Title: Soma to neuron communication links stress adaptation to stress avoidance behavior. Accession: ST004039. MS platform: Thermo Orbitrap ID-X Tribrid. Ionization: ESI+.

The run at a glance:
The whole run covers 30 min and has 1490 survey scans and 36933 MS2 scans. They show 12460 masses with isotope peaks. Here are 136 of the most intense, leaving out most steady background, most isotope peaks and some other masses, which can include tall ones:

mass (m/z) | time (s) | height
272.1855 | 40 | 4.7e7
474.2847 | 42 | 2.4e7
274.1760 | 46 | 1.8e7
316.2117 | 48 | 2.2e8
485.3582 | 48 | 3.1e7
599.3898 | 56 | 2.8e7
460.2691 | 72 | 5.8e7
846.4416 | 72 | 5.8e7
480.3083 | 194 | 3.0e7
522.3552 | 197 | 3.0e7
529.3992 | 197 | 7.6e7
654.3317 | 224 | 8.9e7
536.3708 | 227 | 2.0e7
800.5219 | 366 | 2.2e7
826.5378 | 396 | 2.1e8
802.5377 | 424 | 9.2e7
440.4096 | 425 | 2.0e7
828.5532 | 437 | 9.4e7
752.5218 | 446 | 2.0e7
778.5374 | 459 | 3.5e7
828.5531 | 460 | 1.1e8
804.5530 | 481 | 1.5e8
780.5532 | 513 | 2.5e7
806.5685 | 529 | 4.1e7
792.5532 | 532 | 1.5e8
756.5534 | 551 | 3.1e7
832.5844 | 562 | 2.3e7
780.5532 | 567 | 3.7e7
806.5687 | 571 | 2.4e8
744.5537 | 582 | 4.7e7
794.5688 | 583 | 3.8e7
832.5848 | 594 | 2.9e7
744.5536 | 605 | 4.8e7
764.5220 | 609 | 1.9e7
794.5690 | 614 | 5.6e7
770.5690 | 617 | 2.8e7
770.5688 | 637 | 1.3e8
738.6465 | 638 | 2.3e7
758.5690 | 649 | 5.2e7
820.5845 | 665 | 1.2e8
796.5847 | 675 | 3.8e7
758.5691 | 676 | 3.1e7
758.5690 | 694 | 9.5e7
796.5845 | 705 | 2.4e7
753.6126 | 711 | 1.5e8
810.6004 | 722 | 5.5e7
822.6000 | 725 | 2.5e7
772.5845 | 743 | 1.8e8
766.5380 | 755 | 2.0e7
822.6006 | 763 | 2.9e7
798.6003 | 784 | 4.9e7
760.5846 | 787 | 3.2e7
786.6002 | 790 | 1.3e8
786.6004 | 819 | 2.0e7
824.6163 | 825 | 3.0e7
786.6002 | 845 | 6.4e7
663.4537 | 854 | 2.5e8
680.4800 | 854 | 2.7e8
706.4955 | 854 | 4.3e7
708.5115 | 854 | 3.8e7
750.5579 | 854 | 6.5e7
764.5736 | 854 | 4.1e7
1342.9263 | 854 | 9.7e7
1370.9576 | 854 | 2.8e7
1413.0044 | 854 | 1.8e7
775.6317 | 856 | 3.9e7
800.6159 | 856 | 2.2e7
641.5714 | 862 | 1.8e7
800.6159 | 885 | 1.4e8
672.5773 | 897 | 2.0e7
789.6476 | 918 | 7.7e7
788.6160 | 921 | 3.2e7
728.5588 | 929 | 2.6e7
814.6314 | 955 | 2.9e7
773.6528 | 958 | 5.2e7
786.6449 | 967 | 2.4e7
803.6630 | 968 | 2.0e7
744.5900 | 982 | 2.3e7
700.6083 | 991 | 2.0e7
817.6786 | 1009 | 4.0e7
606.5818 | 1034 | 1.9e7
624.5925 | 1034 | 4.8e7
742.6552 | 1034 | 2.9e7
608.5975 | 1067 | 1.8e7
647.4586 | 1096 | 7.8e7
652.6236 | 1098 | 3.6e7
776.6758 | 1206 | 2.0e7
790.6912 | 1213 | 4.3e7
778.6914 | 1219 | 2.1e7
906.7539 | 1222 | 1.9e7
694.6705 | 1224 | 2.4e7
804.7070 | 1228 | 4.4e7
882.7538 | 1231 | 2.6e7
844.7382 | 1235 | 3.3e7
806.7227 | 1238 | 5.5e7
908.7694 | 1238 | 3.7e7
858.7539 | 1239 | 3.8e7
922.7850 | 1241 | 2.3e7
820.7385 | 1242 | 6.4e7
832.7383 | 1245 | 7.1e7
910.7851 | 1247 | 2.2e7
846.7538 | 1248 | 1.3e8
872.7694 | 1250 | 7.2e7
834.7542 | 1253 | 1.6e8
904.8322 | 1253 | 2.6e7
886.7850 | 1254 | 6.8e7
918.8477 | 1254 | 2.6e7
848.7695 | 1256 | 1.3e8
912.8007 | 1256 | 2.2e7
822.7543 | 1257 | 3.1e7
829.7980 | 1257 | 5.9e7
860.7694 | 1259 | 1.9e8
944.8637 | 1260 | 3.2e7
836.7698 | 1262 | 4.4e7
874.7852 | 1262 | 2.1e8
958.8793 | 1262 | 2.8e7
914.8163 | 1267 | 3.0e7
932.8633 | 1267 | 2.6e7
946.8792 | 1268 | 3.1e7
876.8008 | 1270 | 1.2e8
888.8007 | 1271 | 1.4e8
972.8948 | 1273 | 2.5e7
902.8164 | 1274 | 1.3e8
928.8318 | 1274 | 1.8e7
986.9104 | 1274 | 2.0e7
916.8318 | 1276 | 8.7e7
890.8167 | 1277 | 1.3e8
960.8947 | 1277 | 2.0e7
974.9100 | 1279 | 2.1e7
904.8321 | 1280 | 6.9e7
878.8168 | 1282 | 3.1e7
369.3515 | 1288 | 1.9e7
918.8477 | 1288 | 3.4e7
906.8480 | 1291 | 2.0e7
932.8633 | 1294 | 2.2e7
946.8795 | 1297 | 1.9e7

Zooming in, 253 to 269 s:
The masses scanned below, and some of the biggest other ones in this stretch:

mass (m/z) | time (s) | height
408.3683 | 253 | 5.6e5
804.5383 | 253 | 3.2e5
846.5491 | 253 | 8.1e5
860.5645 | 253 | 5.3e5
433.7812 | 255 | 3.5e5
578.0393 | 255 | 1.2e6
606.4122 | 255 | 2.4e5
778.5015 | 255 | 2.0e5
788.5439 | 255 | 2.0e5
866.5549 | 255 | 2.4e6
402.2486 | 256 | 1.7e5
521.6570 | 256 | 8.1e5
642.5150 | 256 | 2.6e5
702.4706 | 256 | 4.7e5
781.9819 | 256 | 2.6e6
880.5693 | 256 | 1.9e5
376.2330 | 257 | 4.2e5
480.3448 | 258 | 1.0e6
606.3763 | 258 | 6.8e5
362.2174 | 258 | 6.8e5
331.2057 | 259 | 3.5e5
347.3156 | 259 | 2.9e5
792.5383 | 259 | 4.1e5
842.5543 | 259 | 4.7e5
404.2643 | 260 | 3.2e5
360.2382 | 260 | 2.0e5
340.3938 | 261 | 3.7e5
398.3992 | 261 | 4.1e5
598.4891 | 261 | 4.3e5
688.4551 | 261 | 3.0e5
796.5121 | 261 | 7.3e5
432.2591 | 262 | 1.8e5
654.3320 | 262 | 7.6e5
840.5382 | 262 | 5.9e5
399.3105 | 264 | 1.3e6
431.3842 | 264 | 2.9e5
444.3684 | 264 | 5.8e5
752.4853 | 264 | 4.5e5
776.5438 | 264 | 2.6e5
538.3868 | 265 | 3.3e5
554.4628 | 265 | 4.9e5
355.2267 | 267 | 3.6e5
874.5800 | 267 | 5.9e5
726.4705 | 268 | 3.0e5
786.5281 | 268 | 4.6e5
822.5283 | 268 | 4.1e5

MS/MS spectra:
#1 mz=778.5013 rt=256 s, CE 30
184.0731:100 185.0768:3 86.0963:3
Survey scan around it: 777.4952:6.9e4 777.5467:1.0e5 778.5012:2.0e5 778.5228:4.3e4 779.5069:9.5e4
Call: Ion formula probably C43H73NO9P+. Another ion of the same compound would help confirm this. (p = 0.83).
Fragment ions:
  184.0731 = C5H15NO4P+

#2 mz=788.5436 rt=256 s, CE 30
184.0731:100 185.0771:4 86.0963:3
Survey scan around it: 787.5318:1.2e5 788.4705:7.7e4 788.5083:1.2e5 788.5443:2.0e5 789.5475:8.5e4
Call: Probably PS 36:2, C42H78NO10P, as [M+H]+. (p = 0.85).
Fragment ions:
  184.0731 = C5H15NO4P+

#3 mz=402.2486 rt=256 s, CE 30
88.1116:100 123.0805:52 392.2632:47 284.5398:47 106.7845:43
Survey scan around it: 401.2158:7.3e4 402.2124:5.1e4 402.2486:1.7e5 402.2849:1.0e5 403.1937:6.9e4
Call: Ion formula probably C20H36NO7+. This scan alone may not settle the call. (p = 0.83) The spectrum may be mixed.
Fragment ions:
  123.0805 = C8H11O+
  88.1116 = C5H14N+

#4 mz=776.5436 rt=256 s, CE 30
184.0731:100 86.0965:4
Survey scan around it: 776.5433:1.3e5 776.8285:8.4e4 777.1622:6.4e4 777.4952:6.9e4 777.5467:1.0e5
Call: Tentatively the lipid PS 35:1 (C41H78NO10P, [M+H]+). (p = 0.68) The spectrum may be mixed.
Fragment ions:
  184.0731 = C5H15NO4P+

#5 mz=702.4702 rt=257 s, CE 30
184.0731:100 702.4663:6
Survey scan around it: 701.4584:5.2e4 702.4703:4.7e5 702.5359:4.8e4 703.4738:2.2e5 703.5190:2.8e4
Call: Tentatively the lipid PS O-31:3 (C37H68NO9P, [M+H]+). (p = 0.65).
Fragment ions:
  702.4663 = C37H69NO9P+ precursor
  184.0731 = C5H15NO4P+

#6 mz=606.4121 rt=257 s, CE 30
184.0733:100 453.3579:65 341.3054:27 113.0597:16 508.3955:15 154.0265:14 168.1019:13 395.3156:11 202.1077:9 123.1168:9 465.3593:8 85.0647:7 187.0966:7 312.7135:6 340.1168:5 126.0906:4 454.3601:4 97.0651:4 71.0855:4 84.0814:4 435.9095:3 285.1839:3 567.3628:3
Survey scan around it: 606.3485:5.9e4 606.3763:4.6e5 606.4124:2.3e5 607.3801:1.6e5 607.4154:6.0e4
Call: Ion formula probably C31H61NO8P+. (p = 0.71) Class: Glycerophospholipids. The spectrum may be mixed.
Fragment ions:
  453.3579 = C27H49O5+ loss of C4H12NO3P
  395.3156 = C24H43O4+
  341.3054 = C21H41O3+
  202.1077 = C9H16NO4+
  187.0966 = C9H15O4+
  184.0733 = C5H15NO4P+
  168.1019 = C9H14NO2+
  154.0265 = C3H9NO4P+
  126.0906 = C7H12NO+
  123.1168 = C9H15+
  113.0597 = C6H9O2+
  85.0647 = C5H9O+

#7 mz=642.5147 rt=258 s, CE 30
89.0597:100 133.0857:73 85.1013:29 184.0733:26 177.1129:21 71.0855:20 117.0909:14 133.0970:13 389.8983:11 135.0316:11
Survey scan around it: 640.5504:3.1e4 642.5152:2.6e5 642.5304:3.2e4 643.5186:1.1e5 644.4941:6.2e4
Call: [M+NH4]+ of C33H68O10; a weak lead is CCCCCCCCCCCCCCCOCCOCCOCCOCCOCCOCCOCCOCCOCCO or something close to it. (p = 0.56). Class: Organooxygen compounds.
Fragment ions:
  133.0857 = C6H13O3+
  117.0909 = C6H13O2+
  89.0597 = C4H9O2+
  85.1013 = C6H13+
  71.0855 = C5H11+

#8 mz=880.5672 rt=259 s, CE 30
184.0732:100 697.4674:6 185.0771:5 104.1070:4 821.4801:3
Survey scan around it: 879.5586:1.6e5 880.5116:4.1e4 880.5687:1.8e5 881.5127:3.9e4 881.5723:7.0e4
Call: Ion formula probably C46H84NNaO11P+. (p = 0.78) Class: Glycerophospholipids. Another ion of the same compound would help confirm this.

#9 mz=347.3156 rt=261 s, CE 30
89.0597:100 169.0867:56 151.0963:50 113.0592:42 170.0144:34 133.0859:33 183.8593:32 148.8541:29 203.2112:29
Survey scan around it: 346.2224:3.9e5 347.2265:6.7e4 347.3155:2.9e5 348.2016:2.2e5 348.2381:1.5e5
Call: Ion formula probably C20H43O4+. (p = 0.66).
Chance of each structure for C20H42O4 [M+H]+:
  2-[2-(2-tetradecoxyethoxy)ethoxy]ethanol, CCCCCCCCCCCCCCOCCOCCOCCO 43%
  something else 57%
Fragment ions:
  151.0963 = C6H15O4+ loss of C14H28
  113.0592 = C6H9O2+

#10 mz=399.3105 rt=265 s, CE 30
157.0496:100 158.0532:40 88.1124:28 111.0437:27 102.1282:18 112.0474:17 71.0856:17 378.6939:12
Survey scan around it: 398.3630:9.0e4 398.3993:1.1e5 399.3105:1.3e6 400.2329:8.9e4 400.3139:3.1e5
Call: C23H43O5+; most likely C23H42O5 as [M+H]+. No structure assigned. (p = 0.85). Class: Fatty Acyls.
Fragment ions:
  157.0496 = C7H9O4+
  111.0437 = C6H7O2+
  71.0856 = C5H11+

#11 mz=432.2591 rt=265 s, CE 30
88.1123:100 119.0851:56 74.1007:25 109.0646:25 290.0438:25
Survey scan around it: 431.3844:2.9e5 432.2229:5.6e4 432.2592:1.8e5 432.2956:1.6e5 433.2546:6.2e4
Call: Fragments with one fitting formula: 119.0851 C9H11+, 109.0646 C7H9O+, 88.1123 C5H14N+. No confident formula. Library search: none. The spectrum may be mixed.

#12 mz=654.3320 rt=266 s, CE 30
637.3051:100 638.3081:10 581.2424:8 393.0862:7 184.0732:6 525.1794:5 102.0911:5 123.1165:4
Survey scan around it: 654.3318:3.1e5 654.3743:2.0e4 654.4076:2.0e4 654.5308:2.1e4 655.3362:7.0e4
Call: Ion formula probably C33H54NO8P2+. The call may need more than this one scan. (p = 0.64).
Chance of each structure for C33H50O8P2 [M+NH4]+:
  CC(C)(C)c1ccc(OP2(=O)OCC3(CO2)COP(=O)(Oc2ccc(C(C)(C)C)cc2C(C)(C)C)OC3)c(C(C)(C)C)c1 30%
  something else 70%
Fragment ions:
  637.3051 = C33H51O8P2+ loss of NH3
  581.2424 = C29H43O8P2+ loss of C4H11N
  525.1794 = C25H35O8P2+ loss of C8H19N
  393.0862 = C15H23O8P2+
  184.0732 = C5H15NO4P+
  123.1165 = C9H15+

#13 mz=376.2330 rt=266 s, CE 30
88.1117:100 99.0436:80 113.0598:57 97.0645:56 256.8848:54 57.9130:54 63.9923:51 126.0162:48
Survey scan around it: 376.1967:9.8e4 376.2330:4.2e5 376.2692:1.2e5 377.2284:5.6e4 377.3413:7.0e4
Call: Ion formula probably C18H34NO7+. This scan alone may not settle the call. (p = 0.84).
Fragment ions:
  113.0598 = C6H9O2+
  99.0436 = C5H7O2+
  97.0645 = C6H9O+
  88.1117 = C5H14N+

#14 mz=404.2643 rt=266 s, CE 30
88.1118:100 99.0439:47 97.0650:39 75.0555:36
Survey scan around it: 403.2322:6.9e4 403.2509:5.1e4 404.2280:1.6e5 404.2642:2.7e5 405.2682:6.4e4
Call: Ion formula probably C20H38NO7+. This scan alone may not settle the call. (p = 0.89).
Fragment ions:
  99.0439 = C5H7O2+
  97.0650 = C6H9O+
  88.1118 = C5H14N+

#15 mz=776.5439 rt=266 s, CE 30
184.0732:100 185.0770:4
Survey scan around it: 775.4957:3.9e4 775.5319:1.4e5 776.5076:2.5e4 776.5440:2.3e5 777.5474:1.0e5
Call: Tentatively the lipid PS 35:1 (C41H78NO10P, [M+H]+). (p = 0.68).
Fragment ions:
  184.0732 = C5H15NO4P+

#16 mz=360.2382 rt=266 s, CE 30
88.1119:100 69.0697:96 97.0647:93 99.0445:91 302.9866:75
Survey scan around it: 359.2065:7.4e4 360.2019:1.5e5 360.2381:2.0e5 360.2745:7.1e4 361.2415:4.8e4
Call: Ion formula probably C18H34NO6+. (p = 0.64) The spectrum may be mixed.
Fragment ions:
  99.0445 = C5H7O2+
  97.0647 = C6H9O+
  88.1119 = C5H14N+
  69.0697 = C5H9+

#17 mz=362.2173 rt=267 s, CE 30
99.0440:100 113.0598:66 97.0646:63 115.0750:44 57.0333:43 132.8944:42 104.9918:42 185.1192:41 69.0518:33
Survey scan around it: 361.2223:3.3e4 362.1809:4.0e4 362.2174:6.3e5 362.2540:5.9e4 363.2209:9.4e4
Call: Ion formula probably C17H32NO7+. (p = 0.74).
Fragment ions:
  185.1192 = C13H15N+•
  115.0750 = C6H11O2+
  113.0598 = C6H9O2+
  99.0440 = C5H7O2+
  97.0646 = C6H9O+
  57.0333 = C3H5O+

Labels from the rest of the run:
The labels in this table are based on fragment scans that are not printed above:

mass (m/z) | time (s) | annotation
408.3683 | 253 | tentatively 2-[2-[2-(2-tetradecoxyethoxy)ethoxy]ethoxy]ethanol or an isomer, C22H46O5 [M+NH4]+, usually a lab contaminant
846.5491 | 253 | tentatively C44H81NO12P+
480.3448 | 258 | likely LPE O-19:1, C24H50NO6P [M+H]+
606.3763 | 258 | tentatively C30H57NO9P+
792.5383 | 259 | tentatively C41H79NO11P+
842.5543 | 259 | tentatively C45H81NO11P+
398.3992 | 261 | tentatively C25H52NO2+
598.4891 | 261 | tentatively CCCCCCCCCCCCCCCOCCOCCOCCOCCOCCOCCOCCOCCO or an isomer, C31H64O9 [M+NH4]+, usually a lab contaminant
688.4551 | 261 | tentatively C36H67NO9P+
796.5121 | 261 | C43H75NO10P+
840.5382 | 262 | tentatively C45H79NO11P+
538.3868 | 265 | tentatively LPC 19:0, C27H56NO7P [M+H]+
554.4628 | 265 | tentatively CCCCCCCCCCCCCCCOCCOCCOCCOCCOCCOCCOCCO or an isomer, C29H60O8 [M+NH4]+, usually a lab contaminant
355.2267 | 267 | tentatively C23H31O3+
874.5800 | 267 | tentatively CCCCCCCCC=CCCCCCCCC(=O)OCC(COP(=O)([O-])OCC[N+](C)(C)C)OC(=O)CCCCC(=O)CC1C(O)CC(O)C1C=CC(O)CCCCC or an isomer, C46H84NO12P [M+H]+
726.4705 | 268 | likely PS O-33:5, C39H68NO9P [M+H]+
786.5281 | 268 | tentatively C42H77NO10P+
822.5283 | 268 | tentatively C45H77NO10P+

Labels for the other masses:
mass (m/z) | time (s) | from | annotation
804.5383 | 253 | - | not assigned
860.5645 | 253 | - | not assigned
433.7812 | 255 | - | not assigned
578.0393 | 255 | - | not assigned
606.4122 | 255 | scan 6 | tentatively C31H61NO8P+ (the spectrum may be mixed)
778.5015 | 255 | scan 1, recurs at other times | tentatively C43H73NO9P+ (perhaps background, or a peak's tail)
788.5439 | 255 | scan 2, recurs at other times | likely PS 36:2, C42H78NO10P [M+H]+ (perhaps background, or a peak's tail)
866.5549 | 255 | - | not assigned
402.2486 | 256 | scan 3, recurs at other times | tentatively C20H36NO7+ (the spectrum may be mixed) (perhaps background, or a peak's tail)
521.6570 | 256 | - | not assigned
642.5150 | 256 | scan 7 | tentatively CCCCCCCCCCCCCCCOCCOCCOCCOCCOCCOCCOCCOCCOCCO or an isomer, C33H68O10 [M+NH4]+, usually a lab contaminant
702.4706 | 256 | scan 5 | tentatively PS O-31:3, C37H68NO9P [M+H]+
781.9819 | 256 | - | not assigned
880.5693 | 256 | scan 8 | tentatively C46H84NNaO11P+
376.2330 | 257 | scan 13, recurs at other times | tentatively C18H34NO7+ (perhaps background, or a peak's tail)
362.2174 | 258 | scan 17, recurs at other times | tentatively C17H32NO7+ (perhaps background, or a peak's tail)
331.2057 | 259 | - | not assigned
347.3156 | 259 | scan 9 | tentatively C20H43O4+
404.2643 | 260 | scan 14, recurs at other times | tentatively C20H38NO7+ (perhaps background, or a peak's tail)
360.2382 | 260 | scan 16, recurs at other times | tentatively C18H34NO6+ (the spectrum may be mixed) (perhaps background, or a peak's tail)
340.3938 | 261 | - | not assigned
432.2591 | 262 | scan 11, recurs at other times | not assigned (perhaps background, or a peak's tail)
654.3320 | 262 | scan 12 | tentatively C33H54NO8P2+
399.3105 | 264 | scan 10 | probably C23H42O5 [M+H]+
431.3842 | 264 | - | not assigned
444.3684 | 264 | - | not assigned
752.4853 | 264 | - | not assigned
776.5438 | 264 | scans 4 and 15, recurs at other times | tentatively PS 35:1, C41H78NO10P [M+H]+ (the spectrum may be mixed) (perhaps background, or a peak's tail)